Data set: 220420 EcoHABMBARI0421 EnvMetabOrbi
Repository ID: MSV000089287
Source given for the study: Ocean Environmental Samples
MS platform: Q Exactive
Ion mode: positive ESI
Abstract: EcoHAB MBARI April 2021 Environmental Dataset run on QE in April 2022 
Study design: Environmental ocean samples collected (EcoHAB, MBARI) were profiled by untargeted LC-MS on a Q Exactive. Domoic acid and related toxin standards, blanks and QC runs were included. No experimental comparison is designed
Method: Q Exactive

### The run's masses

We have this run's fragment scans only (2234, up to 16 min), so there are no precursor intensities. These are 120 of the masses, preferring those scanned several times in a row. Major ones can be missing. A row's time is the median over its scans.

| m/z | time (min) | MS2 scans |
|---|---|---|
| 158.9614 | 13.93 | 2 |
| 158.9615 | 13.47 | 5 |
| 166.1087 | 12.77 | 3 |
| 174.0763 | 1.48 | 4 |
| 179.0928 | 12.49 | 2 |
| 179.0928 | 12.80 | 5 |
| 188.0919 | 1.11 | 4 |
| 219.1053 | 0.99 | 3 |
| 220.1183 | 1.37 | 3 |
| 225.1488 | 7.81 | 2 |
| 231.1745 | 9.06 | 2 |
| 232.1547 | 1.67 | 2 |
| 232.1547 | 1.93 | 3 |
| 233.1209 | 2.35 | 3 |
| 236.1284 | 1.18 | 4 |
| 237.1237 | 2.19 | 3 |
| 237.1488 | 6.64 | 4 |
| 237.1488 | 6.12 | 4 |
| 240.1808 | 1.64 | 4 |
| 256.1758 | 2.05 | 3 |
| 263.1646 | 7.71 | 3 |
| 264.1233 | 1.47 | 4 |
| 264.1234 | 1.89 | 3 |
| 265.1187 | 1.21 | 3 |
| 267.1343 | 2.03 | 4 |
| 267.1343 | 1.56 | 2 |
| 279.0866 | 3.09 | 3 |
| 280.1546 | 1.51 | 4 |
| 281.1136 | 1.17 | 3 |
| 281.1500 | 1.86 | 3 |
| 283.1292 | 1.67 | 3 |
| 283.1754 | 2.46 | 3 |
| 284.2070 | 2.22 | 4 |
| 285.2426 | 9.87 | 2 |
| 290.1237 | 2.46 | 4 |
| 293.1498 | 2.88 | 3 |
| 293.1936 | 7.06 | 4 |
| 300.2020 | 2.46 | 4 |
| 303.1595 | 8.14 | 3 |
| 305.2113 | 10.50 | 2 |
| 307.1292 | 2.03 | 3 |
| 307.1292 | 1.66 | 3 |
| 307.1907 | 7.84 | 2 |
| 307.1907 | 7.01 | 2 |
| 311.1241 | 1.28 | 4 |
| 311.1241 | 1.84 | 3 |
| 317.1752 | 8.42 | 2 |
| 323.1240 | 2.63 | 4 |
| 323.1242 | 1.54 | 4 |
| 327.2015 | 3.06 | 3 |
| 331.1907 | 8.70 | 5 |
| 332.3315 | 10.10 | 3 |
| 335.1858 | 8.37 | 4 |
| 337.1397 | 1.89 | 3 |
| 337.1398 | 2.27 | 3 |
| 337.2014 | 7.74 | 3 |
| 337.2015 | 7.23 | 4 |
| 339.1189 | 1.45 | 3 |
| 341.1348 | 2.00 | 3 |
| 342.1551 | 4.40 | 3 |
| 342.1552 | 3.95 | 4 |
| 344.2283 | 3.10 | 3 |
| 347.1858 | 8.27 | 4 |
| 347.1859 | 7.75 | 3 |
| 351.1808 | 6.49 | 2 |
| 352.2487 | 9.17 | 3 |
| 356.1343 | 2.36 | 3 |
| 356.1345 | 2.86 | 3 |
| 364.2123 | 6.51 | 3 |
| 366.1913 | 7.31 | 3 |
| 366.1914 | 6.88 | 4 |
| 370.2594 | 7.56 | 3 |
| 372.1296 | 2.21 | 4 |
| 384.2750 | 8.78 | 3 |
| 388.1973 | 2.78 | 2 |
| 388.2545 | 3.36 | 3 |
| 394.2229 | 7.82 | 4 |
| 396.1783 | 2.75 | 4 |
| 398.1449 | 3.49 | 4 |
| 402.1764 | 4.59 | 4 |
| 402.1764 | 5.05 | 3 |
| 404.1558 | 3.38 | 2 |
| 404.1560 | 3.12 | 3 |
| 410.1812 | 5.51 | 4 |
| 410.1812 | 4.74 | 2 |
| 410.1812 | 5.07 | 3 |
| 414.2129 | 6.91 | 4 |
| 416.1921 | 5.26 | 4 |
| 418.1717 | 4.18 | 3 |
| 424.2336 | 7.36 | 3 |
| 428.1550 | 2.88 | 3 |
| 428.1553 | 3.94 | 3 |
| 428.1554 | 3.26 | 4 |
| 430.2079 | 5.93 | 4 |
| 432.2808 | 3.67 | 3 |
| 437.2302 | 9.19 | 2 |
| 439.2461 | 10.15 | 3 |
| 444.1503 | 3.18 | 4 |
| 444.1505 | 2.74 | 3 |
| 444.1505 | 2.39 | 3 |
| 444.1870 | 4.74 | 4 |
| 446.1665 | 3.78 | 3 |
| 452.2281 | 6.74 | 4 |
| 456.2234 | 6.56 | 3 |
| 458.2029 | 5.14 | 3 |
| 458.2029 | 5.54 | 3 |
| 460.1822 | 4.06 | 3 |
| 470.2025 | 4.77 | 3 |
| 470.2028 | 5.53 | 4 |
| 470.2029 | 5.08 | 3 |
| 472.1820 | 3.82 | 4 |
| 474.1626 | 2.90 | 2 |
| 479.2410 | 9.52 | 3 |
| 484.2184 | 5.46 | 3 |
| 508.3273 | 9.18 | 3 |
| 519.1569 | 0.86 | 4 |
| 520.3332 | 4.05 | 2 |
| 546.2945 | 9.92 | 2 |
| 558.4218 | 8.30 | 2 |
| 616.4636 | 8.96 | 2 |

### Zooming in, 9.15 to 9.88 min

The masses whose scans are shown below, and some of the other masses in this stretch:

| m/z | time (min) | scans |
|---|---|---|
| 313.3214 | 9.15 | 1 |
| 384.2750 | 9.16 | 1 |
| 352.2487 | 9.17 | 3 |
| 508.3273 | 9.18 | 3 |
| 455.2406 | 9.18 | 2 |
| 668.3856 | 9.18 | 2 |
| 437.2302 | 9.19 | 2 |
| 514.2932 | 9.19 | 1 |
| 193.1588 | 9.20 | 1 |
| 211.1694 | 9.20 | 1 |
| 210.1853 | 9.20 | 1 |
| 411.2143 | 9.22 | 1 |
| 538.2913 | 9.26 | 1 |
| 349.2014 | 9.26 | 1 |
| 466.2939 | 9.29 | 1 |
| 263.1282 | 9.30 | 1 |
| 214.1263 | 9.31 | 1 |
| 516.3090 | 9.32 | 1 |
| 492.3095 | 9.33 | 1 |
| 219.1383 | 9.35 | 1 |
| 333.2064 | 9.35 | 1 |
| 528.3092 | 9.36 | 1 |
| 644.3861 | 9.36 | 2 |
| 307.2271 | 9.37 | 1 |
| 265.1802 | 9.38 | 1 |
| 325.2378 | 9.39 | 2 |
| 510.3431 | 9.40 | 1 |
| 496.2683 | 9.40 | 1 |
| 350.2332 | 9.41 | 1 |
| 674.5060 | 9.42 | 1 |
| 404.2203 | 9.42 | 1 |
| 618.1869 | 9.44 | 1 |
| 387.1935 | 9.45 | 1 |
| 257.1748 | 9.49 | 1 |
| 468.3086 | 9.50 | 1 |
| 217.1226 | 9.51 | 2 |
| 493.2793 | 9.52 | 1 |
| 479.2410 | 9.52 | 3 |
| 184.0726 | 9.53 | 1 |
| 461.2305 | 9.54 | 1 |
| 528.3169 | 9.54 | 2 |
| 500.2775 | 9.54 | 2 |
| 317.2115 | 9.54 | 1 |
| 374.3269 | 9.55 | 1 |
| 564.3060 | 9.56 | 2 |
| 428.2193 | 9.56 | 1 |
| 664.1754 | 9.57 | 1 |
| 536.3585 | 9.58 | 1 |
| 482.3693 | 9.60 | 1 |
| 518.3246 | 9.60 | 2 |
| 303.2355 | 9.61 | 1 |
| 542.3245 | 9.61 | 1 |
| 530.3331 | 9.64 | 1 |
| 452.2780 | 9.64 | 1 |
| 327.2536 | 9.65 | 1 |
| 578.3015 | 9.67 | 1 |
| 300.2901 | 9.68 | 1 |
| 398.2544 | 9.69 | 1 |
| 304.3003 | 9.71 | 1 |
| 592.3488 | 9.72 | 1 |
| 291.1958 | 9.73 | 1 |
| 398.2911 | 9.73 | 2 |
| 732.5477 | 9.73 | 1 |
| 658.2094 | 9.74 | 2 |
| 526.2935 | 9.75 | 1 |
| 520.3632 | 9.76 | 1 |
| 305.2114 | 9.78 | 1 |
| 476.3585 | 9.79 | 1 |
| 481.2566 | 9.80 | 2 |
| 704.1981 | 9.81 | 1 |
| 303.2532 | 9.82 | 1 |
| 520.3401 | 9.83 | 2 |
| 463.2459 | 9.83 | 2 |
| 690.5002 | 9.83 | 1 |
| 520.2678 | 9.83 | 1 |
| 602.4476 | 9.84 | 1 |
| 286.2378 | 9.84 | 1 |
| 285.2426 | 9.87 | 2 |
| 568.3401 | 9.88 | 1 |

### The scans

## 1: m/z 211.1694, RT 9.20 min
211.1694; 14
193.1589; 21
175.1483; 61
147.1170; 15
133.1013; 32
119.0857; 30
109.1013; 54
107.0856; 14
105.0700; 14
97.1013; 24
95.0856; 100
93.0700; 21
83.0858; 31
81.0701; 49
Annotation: Likely the lipid FA 13:1;O (C13H24O3, [M+H-H2O]+). Confidence 0.73.
Assigned peaks: 211.1694 precursor | 193.1589 C13H21O+ loss of H2O | 175.1483 C13H19+ loss of 2 H2O | 147.1170 C11H15+ | 133.1013 C10H13+ | 109.1013 C8H13+ | 107.0856 C8H11+ | 105.0700 C8H9+ | 97.1013 C7H13+ | 95.0856 C7H11+ | 93.0700 C7H9+ | 83.0858 C6H11+ | 81.0701 C6H9+

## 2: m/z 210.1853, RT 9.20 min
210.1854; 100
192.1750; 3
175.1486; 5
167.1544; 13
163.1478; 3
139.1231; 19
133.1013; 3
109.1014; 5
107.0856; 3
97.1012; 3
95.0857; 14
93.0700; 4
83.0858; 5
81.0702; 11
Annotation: Composition C13H24NO+; not identified further. Confidence 1.00.
Assigned peaks: 210.1854 precursor | 192.1750 C13H22N+ loss of H2O | 175.1486 C13H19+ loss of H2O + NH3 | 163.1478 C12H19+ loss of CH5NO | 133.1013 C10H13+ | 109.1014 C8H13+ | 107.0856 C8H11+ | 97.1012 C7H13+ | 95.0857 C7H11+ | 93.0700 C7H9+ | 83.0858 C6H11+ | 81.0702 C6H9+

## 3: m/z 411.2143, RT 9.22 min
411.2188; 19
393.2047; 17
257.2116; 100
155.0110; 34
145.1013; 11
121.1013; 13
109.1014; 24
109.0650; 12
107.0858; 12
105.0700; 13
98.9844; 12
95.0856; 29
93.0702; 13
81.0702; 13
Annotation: Best ion formula, uncertain: C23H32NaO5+. Confidence 0.66.
Ranked candidates for C23H32O5 [M+Na]+: Bimatoprost Acid, O=C(O)CCCC=CCC1C(O)CC(O)C1C=CC(O)CCc1ccccc1: 0.24 | other: 0.76
Assigned peaks: 411.2188 precursor | 393.2047 C23H30NaO4+ loss of H2O | 257.2116 C15H29O3+ | 145.1013 C11H13+ | 121.1013 C9H13+ | 109.1014 C8H13+ | 109.0650 C7H9O+ | 107.0858 C8H11+ | 105.0700 C8H9+ | 95.0856 C7H11+ | 93.0702 C7H9+ | 81.0702 C6H9+

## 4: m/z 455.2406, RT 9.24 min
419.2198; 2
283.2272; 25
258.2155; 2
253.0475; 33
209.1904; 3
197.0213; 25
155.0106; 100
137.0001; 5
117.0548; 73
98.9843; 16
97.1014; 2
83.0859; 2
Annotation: Likely the lipid LPG 14:1 (C20H39O9P, [M+H]+). Confidence 0.83.
Assigned peaks: 283.2272 C17H31O3+ | 253.0475 C8H14O7P+ | 197.0213 C5H10O6P+ | 155.0106 C3H8O5P+ | 137.0001 C3H6O4P+ | 117.0548 C5H9O3+ | 98.9843 H4O4P+

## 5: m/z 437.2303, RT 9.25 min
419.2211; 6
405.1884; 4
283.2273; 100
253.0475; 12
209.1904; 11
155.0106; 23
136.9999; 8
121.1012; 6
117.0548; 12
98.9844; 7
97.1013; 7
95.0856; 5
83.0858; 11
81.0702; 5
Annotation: Best ion formula, uncertain: C20H38O8P+. Confidence 0.55.
Assigned peaks: 419.2211 C20H36O7P+ loss of H2O | 283.2273 C17H31O3+ | 253.0475 C8H14O7P+ | 209.1904 C14H25O+ | 155.0106 C3H8O5P+ | 136.9999 C3H6O4P+ | 121.1012 C9H13+ | 117.0548 C5H9O3+ | 98.9844 H4O4P+ | 97.1013 C7H13+ | 95.0856 C7H11+ | 83.0858 C6H11+ | 81.0702 C6H9+

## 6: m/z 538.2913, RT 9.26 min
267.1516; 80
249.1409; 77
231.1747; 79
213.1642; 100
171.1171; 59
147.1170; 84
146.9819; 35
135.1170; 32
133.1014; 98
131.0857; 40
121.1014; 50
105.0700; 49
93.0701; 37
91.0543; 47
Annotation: Tentatively the lipid LPC 18:4 (C26H46NO7P, [M+Na]+). Confidence 0.52.
Assigned peaks: 231.1747 C16H23O+ | 213.1642 C16H21+ | 171.1171 C13H15+ | 147.1170 C11H15+ | 146.9819 C2H5NaO4P+ | 135.1170 C10H15+ | 133.1014 C10H13+ | 131.0857 C10H11+ | 121.1014 C9H13+ | 105.0700 C8H9+ | 93.0701 C7H9+ | 91.0543 C7H7+

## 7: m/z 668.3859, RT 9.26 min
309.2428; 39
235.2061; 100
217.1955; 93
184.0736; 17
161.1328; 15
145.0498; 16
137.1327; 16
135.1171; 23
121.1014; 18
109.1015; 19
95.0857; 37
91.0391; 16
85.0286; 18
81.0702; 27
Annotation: Best ion formula, uncertain: C31H58NO14+.
Assigned peaks: 309.2428 C19H33O3+ | 235.2061 C16H27O+ | 217.1955 C16H25+ | 161.1328 C12H17+ | 145.0498 C6H9O4+ | 137.1327 C10H17+ | 135.1171 C10H15+ | 121.1014 C9H13+ | 109.1015 C8H13+ | 95.0857 C7H11+ | 91.0391 C3H7O3+ | 85.0286 C4H5O2+ | 81.0702 C6H9+

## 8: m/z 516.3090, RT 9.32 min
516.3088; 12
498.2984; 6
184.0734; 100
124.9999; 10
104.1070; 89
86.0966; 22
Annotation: Comes out with scan 6, and together they fit one molecule, C26H46NO7P, as [M+Na]+ there and [M+H]+ here. [M+H]+ of LPC 18:4, C26H46NO7P (rule-based lipid annotation). Double-bond position and branching are not determined.
Assigned peaks: 516.3088 precursor | 498.2984 C26H45NO6P+ loss of H2O | 184.0734 C5H15NO4P+ | 124.9999 C2H6O4P+ | 104.1070 C5H14NO+ | 86.0966 C5H12N+

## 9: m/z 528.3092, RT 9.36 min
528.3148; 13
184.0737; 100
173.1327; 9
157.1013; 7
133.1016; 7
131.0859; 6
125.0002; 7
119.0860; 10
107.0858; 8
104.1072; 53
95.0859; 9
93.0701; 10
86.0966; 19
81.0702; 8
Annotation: Level 3: LPC 19:5 | C27H46NO7P | [M+H]+.
Assigned peaks: 528.3148 precursor | 184.0737 C5H15NO4P+ | 173.1327 C13H17+ | 157.1013 C12H13+ | 133.1016 C10H13+ | 131.0859 C10H11+ | 125.0002 C2H6O4P+ | 119.0860 C9H11+ | 107.0858 C8H11+ | 104.1072 C5H14NO+ | 95.0859 C7H11+ | 93.0701 C7H9+ | 86.0966 C5H12N+ | 81.0702 C6H9+

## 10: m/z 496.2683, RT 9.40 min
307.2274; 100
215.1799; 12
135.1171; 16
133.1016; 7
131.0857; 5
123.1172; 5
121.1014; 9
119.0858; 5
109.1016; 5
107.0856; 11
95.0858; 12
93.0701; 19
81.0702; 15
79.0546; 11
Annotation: Best ion formula, uncertain: C22H43NO9P+. Another ion of the same compound would help confirm this. Confidence 0.75.
Assigned peaks: 307.2274 C19H31O3+ | 215.1799 C16H23+ | 135.1171 C10H15+ | 133.1016 C10H13+ | 131.0857 C10H11+ | 123.1172 C9H15+ | 121.1014 C9H13+ | 119.0858 C9H11+ | 109.1016 C8H13+ | 107.0856 C8H11+ | 95.0858 C7H11+ | 93.0701 C7H9+ | 81.0702 C6H9+ | 79.0546 C6H7+

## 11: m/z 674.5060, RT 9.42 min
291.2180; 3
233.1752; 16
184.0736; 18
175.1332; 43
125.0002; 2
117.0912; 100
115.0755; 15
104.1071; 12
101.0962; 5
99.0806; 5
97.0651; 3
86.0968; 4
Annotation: [M+NH4]+ of C33H68O12; probably PPG (11), CC(O)COC(C)COC(C)COC(C)COC(C)COC(C)COC(C)COC(C)COC(C)COC(C)COC(C)CO or a near isomer. Confidence 0.82. Class: Organooxygen compounds.
Ranked candidates for C33H68O12 [M+NH4]+: PPG (11), CC(O)COC(C)COC(C)COC(C)COC(C)COC(C)COC(C)COC(C)COC(C)COC(C)COC(C)CO: 0.43 | other: 0.57
Assigned peaks: 233.1752 C12H25O4+ | 175.1332 C9H19O3+ | 117.0912 C6H13O2+ | 115.0755 C6H11O2+ | 101.0962 C6H13O+ | 99.0806 C6H11O+

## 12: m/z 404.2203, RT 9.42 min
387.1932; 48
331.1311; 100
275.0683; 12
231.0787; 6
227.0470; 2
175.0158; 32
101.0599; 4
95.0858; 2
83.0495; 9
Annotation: Reads as metal adduct ion. Confidence 0.57.

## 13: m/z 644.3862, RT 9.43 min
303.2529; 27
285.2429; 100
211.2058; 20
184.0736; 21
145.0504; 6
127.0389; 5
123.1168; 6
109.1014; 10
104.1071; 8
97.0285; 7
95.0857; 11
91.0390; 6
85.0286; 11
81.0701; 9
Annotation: Best ion formula, uncertain: C29H58NO14+.
Assigned peaks: 303.2529 C17H35O4+ | 285.2429 C17H33O3+ | 211.2058 C14H27O+ | 145.0504 C6H9O4+ | 127.0389 C6H7O3+ | 123.1168 C9H15+ | 109.1014 C8H13+ | 97.0285 C5H5O2+ | 95.0857 C7H11+ | 91.0390 C3H7O3+ | 85.0286 C4H5O2+ | 81.0701 C6H9+

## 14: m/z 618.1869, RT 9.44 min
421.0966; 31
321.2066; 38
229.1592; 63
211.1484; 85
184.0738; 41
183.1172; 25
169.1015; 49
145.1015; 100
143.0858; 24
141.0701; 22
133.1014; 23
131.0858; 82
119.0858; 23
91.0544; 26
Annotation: Fragments with one fitting formula: 169.1015 C13H13+, 145.1015 C11H13+, 143.0858 C11H11+, 141.0701 C11H9+, 133.1014 C10H13+, 131.0858 C10H11+, 119.0858 C9H11+, 91.0544 C7H7+. Often a marker: 91.0544 (benzyl or tropylium); isomers are possible. Candidate ion formulas, none certain: C22H36NO19+ 0.25. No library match.

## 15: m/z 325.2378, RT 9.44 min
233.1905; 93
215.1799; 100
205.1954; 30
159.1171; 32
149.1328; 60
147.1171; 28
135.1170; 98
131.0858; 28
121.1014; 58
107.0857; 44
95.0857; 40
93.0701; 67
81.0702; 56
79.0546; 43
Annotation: Likely the lipid MG 16:3 (C19H32O4, [M+H]+). Confidence 0.88.
Assigned peaks: 233.1905 C16H25O+ loss of C3H8O3 | 215.1799 C16H23+ | 205.1954 C15H25+ | 159.1171 C12H15+ | 149.1328 C11H17+ | 147.1171 C11H15+ | 135.1170 C10H15+ | 131.0858 C10H11+ | 121.1014 C9H13+ | 107.0857 C8H11+ | 95.0857 C7H11+ | 93.0701 C7H9+ | 81.0702 C6H9+ | 79.0546 C6H7+

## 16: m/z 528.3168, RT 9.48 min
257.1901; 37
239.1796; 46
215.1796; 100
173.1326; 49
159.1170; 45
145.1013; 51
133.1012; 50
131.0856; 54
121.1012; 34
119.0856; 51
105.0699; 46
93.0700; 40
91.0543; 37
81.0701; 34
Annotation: Best ion formula, uncertain: C27H46NO9+. Confidence 0.60.
Assigned peaks: 257.1901 C18H25O+ | 239.1796 C18H23+ | 215.1796 C16H23+ | 173.1326 C13H17+ | 159.1170 C12H15+ | 145.1013 C11H13+ | 133.1012 C10H13+ | 131.0856 C10H11+ | 121.1012 C9H13+ | 119.0856 C9H11+ | 105.0699 C8H9+ | 93.0700 C7H9+ | 91.0543 C7H7+ | 81.0701 C6H9+

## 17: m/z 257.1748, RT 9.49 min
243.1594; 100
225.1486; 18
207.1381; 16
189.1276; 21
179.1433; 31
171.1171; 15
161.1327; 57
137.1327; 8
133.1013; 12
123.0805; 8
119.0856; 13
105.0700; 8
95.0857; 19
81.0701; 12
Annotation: Tentatively the lipid FA 13:2;O2 methyl ester (C14H24O4, [M+H]+). Confidence 0.56.
Assigned peaks: 243.1594 C13H23O4+ loss of CH2 | 225.1486 C13H21O3+ loss of CH4O | 207.1381 C13H19O2+ | 189.1276 C13H17O+ | 179.1433 C12H19O+ loss of C2H6O3 | 171.1171 C13H15+ | 161.1327 C12H17+ | 137.1327 C10H17+ | 133.1013 C10H13+ | 123.0805 C8H11O+ | 119.0856 C9H11+ | 105.0700 C8H9+ | 95.0857 C7H11+ | 81.0701 C6H9+

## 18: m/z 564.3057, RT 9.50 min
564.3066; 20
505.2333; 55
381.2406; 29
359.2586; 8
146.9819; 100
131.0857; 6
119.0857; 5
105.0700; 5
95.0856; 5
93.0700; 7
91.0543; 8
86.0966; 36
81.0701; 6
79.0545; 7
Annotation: Likely the lipid LPC 20:5 (C28H48NO7P, [M+Na]+). Confidence 0.81.
Assigned peaks: 564.3066 precursor | 505.2333 C25H39NaO7P+ loss of C3H9N | 359.2586 C23H35O3+ | 146.9819 C2H5NaO4P+ | 131.0857 C10H11+ | 119.0857 C9H11+ | 105.0700 C8H9+ | 95.0856 C7H11+ | 93.0700 C7H9+ | 91.0543 C7H7+ | 86.0966 C5H12N+ | 81.0701 C6H9+ | 79.0545 C6H7+

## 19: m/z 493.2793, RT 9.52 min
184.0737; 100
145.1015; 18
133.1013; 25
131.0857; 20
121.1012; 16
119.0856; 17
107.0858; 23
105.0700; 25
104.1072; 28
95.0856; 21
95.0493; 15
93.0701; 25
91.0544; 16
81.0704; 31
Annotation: Fragments with one fitting formula: 145.1015 C11H13+, 133.1013 C10H13+, 131.0857 C10H11+, 121.1012 C9H13+, 119.0856 C9H11+, 107.0858 C8H11+, 105.0700 C8H9+, 104.1072 C5H14NO+, 95.0856 C7H11+, 95.0493 C6H7O+, 93.0701 C7H9+, 91.0544 C7H7+, 81.0704 C6H9+. Often a marker: 104.1072 (choline), 91.0544 (benzyl or tropylium); isomers are possible. No formula scored well. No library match.

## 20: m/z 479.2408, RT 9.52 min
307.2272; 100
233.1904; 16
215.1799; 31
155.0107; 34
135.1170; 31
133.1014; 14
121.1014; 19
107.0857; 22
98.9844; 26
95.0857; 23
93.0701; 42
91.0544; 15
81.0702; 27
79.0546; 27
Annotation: Likely the lipid LPG 16:3 (C22H39O9P, [M+H]+). Confidence 0.87.
Assigned peaks: 307.2272 C19H31O3+ | 233.1904 C16H25O+ | 215.1799 C16H23+ | 155.0107 C3H8O5P+ | 135.1170 C10H15+ | 133.1014 C10H13+ | 121.1014 C9H13+ | 107.0857 C8H11+ | 98.9844 H4O4P+ | 95.0857 C7H11+ | 93.0701 C7H9+ | 91.0544 C7H7+ | 81.0702 C6H9+ | 79.0546 C6H7+

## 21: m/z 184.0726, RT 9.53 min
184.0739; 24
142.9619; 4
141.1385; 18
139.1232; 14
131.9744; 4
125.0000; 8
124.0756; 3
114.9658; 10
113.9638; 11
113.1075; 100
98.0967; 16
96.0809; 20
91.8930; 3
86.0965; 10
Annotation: Losses from the precursor: H3PO4 to 86.0965. Fragments with one fitting formula: 96.0809 C6H10N+, 86.0965 C5H12N+. No formula scored well. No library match.

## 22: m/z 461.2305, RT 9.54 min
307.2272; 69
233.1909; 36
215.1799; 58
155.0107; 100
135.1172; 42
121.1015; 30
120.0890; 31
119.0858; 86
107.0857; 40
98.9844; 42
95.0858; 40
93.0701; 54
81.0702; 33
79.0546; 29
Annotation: Elutes with scan 20, and together they fit one molecule, C22H39O9P, as [M+H]+ there and [M+H-H2O]+ here. Tentatively the lipid LPG 16:3 (C22H39O9P, [M+H-H2O]+). Another ion of the same compound would help confirm this. Confidence 0.50.
Assigned peaks: 307.2272 C19H31O3+ | 233.1909 C16H25O+ | 215.1799 C16H23+ | 155.0107 C3H8O5P+ | 135.1172 C10H15+ | 121.1015 C9H13+ | 119.0858 C9H11+ | 107.0857 C8H11+ | 98.9844 H4O4P+ | 95.0858 C7H11+ | 93.0701 C7H9+ | 81.0702 C6H9+ | 79.0546 C6H7+

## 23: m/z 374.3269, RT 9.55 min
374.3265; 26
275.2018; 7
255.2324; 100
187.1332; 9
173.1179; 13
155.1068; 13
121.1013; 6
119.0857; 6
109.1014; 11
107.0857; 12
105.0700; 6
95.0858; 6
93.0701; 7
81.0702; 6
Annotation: Best ion formula, uncertain: C21H44NO4+. Confidence 0.57.
Assigned peaks: 374.3265 precursor | 255.2324 C16H31O2+ | 187.1332 C10H19O3+ | 173.1179 C9H17O3+ | 155.1068 C9H15O2+ | 121.1013 C9H13+ | 119.0857 C9H11+ | 109.1014 C8H13+ | 107.0857 C8H11+ | 105.0700 C8H9+ | 95.0858 C7H11+ | 93.0701 C7H9+ | 81.0702 C6H9+

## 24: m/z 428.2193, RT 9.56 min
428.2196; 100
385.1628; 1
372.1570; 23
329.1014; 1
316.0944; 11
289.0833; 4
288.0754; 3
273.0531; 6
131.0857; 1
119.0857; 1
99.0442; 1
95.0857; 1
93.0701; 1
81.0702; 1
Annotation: Reads as metal adduct ion. Confidence 0.66.

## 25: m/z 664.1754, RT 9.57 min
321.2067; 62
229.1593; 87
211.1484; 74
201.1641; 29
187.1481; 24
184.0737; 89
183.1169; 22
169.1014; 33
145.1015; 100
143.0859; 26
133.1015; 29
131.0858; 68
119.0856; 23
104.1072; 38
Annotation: Fragments with one fitting formula: 169.1014 C13H13+, 145.1015 C11H13+, 143.0859 C11H11+, 133.1015 C10H13+, 131.0858 C10H11+, 119.0856 C9H11+, 104.1072 C5H14NO+. Often a marker: 104.1072 (choline); isomers are possible. Candidate ion formulas, none certain: C25H35N3O16P+ 0.08. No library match.

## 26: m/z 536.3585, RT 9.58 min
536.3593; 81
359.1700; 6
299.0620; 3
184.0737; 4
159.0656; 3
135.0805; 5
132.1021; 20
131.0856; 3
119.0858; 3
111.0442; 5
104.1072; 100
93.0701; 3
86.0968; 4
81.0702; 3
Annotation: [M+H]+ of C30H49NO7; probably LDGCC 20:5, CCC=CCC=CCC=CCC=CCC=CCCCC(=O)OCC(O)COC(OCC[N+](C)(C)C)C(=O)[O-] or a near isomer. Confidence 0.77.
Ranked candidates for C30H49NO7 [M+H]+: LDGCC 20:5, CCC=CCC=CCC=CCC=CCC=CCCCC(=O)OCC(O)COC(OCC[N+](C)(C)C)C(=O)[O-]: 0.24 | other: 0.76
Assigned peaks: 536.3593 precursor | 135.0805 C9H11O+ | 132.1021 C6H14NO2+ | 111.0442 C6H7O2+ | 104.1072 C5H14NO+

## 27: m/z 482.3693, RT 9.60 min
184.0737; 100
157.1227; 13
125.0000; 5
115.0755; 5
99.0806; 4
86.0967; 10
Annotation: Fragments with one fitting formula: 157.1227 C9H17O2+, 115.0755 C6H11O2+, 86.0967 C5H12N+. No formula scored well. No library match.

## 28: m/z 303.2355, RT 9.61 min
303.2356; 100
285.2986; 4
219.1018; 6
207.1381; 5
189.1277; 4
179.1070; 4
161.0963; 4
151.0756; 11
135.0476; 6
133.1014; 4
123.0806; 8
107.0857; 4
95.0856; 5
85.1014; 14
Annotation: Fragments with one fitting formula: 95.0856 C7H11+, 85.1014 C6H13+. Candidate ion formulas, none certain: C17H35O2S+ 0.21. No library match.

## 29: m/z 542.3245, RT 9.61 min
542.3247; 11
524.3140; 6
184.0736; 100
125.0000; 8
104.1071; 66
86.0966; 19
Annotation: Appears at about the same time as scan 18, and the two masses fit one molecule, C28H48NO7P, as [M+Na]+ there and [M+H]+ here. [M+H]+ of LPC 20:5, C28H48NO7P (rule-based lipid annotation). Double-bond position and branching are not determined.
Assigned peaks: 542.3247 precursor | 524.3140 C28H47NO6P+ loss of H2O | 184.0736 C5H15NO4P+ | 125.0000 C2H6O4P+ | 104.1071 C5H14NO+ | 86.0966 C5H12N+

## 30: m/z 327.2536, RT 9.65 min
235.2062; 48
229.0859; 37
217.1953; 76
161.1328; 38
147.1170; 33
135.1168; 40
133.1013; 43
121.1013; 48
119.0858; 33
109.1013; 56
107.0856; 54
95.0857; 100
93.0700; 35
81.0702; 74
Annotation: Tentatively the lipid MG 16:2 (C19H34O4, [M+H]+). Confidence 0.65.
Assigned peaks: 235.2062 C16H27O+ loss of C3H8O3 | 217.1953 C16H25+ | 161.1328 C12H17+ | 147.1170 C11H15+ | 135.1168 C10H15+ | 133.1013 C10H13+ | 121.1013 C9H13+ | 119.0858 C9H11+ | 109.1013 C8H13+ | 107.0856 C8H11+ | 95.0857 C7H11+ | 93.0700 C7H9+ | 81.0702 C6H9+

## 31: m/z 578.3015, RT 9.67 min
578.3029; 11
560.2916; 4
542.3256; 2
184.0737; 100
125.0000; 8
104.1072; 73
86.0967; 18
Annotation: Fragments with one fitting formula: 104.1072 C5H14NO+, 86.0967 C5H12N+. Often a marker: 104.1072 (choline); isomers are possible. No formula scored well. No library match.

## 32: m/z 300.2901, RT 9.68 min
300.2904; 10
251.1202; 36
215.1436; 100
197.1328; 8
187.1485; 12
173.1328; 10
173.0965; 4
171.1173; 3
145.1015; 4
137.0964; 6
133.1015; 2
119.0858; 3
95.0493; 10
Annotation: Best ion formula, uncertain: C18H38NO2+. Some main peaks are unassigned, so the spectrum may be mixed.

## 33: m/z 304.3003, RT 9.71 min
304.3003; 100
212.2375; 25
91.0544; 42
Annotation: Benzododecinium, CCCCCCCCCCCC[N+](C)(C)Cc1ccccc1 or a close isomer (C21H38N, [M]+). Confidence 0.97. Class: Benzene and substituted derivatives.
Assigned peaks: 304.3003 precursor | 212.2375 C14H30N+ loss of C7H8 | 91.0544 C7H7+

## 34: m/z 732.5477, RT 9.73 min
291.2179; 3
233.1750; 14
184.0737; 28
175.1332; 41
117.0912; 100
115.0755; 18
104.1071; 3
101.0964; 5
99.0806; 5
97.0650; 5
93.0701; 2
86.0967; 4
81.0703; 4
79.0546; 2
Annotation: [M+NH4]+ of C36H74O13, probably PPG (12), CC(O)COC(C)COC(C)COC(C)COC(C)COC(C)COC(C)COC(C)COC(C)COC(C)COC(C)COC(C)CO. Confidence 0.87. Class: Organooxygen compounds.
Ranked candidates for C36H74O13 [M+NH4]+: PPG (12), CC(O)COC(C)COC(C)COC(C)COC(C)COC(C)COC(C)COC(C)COC(C)COC(C)COC(C)COC(C)CO: 0.87 | other: 0.13
Assigned peaks: 233.1750 C12H25O4+ | 175.1332 C9H19O3+ | 117.0912 C6H13O2+ | 115.0755 C6H11O2+ | 101.0964 C6H13O+ | 99.0806 C6H11O+ | 97.0650 C6H9O+

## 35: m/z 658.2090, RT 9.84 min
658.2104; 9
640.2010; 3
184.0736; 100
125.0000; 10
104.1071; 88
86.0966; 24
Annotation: Fragments with one fitting formula: 104.1071 C5H14NO+, 86.0966 C5H12N+. Often a marker: 104.1071 (choline); isomers are possible. No formula scored well. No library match.

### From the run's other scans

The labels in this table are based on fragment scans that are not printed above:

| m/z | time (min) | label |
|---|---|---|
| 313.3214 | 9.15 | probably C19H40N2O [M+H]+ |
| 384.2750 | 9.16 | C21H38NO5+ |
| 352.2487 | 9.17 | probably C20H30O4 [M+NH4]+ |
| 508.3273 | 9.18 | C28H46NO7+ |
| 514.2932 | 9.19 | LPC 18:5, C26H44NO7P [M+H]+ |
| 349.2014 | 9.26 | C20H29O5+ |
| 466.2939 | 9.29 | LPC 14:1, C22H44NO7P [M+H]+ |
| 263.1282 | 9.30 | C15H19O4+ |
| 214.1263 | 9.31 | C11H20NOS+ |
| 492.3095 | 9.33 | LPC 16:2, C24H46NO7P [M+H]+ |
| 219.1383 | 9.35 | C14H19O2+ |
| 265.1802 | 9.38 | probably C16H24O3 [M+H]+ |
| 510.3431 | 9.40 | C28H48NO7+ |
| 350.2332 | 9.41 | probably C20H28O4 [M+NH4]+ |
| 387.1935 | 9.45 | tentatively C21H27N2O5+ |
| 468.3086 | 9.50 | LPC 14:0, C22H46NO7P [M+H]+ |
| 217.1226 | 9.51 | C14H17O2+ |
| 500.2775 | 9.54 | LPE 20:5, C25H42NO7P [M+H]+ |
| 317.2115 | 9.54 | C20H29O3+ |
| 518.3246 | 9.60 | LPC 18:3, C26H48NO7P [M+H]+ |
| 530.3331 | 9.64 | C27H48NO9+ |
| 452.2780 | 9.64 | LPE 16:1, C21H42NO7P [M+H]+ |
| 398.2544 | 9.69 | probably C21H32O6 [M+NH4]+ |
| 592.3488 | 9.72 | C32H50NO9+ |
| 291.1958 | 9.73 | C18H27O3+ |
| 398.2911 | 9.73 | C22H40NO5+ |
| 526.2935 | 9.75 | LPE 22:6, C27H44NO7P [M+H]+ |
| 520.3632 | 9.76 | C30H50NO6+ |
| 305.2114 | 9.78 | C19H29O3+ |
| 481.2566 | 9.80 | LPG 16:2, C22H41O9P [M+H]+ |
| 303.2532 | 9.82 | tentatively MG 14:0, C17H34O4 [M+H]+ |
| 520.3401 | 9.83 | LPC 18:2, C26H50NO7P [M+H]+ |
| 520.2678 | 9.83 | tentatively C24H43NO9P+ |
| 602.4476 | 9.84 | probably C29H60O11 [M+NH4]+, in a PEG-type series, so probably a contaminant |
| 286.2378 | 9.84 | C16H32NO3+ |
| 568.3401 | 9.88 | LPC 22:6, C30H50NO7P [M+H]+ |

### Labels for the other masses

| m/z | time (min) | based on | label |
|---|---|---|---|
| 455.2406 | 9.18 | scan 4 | likely LPG 14:1, C20H39O9P [M+H]+ |
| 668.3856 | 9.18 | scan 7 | tentatively C31H58NO14+ |
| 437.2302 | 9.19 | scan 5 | tentatively C20H38O8P+ |
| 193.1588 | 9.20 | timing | probably [M+H-2H2O]+ of the molecule that gives 211.1694 (likely FA 13:1;O) |
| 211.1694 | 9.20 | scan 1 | likely FA 13:1;O, C13H24O3 [M+H-H2O]+ |
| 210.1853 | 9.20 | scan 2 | C13H24NO+ |
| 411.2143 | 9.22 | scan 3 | tentatively C23H32NaO5+ |
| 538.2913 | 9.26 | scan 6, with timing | probably [M+Na]+ of the molecule that gives 516.3090 (LPC 18:4) |
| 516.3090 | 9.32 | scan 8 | LPC 18:4, C26H46NO7P [M+H]+ |
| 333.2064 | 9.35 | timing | probably [M+H]+ of the molecule that gives 350.2332 (C20H28O4) |
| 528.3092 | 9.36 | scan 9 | LPC 19:5, C27H46NO7P [M+H]+ |
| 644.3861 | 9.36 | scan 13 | tentatively C29H58NO14+ |
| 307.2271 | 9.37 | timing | probably [M+H-H2O]+ of the molecule that gives 325.2378 (likely MG 16:3) |
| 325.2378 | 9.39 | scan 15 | likely MG 16:3, C19H32O4 [M+H]+ |
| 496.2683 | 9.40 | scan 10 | tentatively C22H43NO9P+ |
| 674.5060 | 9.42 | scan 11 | likely PPG (11) or an isomer, C33H68O12 [M+NH4]+, usually a lab contaminant |
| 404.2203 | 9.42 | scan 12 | probably a metal adduct ion |
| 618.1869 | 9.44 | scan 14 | unknown |
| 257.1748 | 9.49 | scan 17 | tentatively FA 13:2;O2 methyl ester, C14H24O4 [M+H]+ |
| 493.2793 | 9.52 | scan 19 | unknown |
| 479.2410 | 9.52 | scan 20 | likely LPG 16:3, C22H39O9P [M+H]+ |
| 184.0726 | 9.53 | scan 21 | unknown |
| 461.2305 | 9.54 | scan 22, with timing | probably [M+H-H2O]+ of the molecule that gives 479.2410 (likely LPG 16:3) |
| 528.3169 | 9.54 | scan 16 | tentatively C27H46NO9+ |
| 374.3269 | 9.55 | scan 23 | tentatively C21H44NO4+ |
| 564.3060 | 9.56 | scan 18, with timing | probably [M+Na]+ of the molecule that gives 542.3245 (LPC 20:5) |
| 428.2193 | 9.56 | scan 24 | probably a metal adduct ion |
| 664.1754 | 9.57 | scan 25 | unknown |
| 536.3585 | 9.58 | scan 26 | likely LDGCC 20:5 or an isomer, C30H49NO7 [M+H]+ |
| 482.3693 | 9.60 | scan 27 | unknown |
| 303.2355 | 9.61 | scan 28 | unknown |
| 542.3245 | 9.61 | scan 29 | LPC 20:5, C28H48NO7P [M+H]+ |
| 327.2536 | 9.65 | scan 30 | tentatively MG 16:2, C19H34O4 [M+H]+ |
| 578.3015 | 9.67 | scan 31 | unknown |
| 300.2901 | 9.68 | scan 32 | tentatively C18H38NO2+ (the spectrum may be mixed) |
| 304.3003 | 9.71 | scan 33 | Benzododecinium or an isomer, C21H38N [M]+, usually a lab contaminant |
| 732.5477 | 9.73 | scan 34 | likely PPG (12), C36H74O13 [M+NH4]+, usually a lab contaminant |
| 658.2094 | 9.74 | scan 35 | unknown |
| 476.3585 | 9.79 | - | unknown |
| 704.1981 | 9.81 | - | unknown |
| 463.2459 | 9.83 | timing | probably [M+H-H2O]+ of the molecule that gives 481.2566 (LPG 16:2) |
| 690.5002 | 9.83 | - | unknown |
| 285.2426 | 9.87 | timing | probably [M+H-H2O]+ of the molecule that gives 303.2532 (tentatively MG 14:0) |

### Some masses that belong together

- At 9.20 min, 2 masses probably come from one molecule, likely FA 13:1;O (C13H24O3): 211.1694 [M+H-H2O]+ and 193.1588 [M+H-2H2O]+.
- At 9.32 min, 2 masses probably come from one molecule, LPC 18:4 (C26H46NO7P): 516.3090 [M+H]+ and 538.2913 [M+Na]+.
- At 9.39 min, 2 masses probably come from one molecule, likely MG 16:3 (C19H32O4): 325.2378 [M+H]+ and 307.2271 [M+H-H2O]+.
- At 9.41 min, 2 masses probably come from one molecule, C20H28O4: 350.2332 [M+NH4]+ and 333.2064 [M+H]+.
- At 9.52 min, 2 masses probably come from one molecule, likely LPG 16:3 (C22H39O9P): 479.2410 [M+H]+ and 461.2305 [M+H-H2O]+.
- At 9.61 min, 2 masses probably come from one molecule, LPC 20:5 (C28H48NO7P): 542.3245 [M+H]+ and 564.3060 [M+Na]+.
- At 9.80 min, 2 masses probably come from one molecule, LPG 16:2 (C22H41O9P): 481.2566 [M+H]+ and 463.2459 [M+H-H2O]+.
- At 9.82 min, 2 masses probably come from one molecule, tentatively MG 14:0 (C17H34O4): 303.2532 [M+H]+ and 285.2426 [M+H-H2O]+.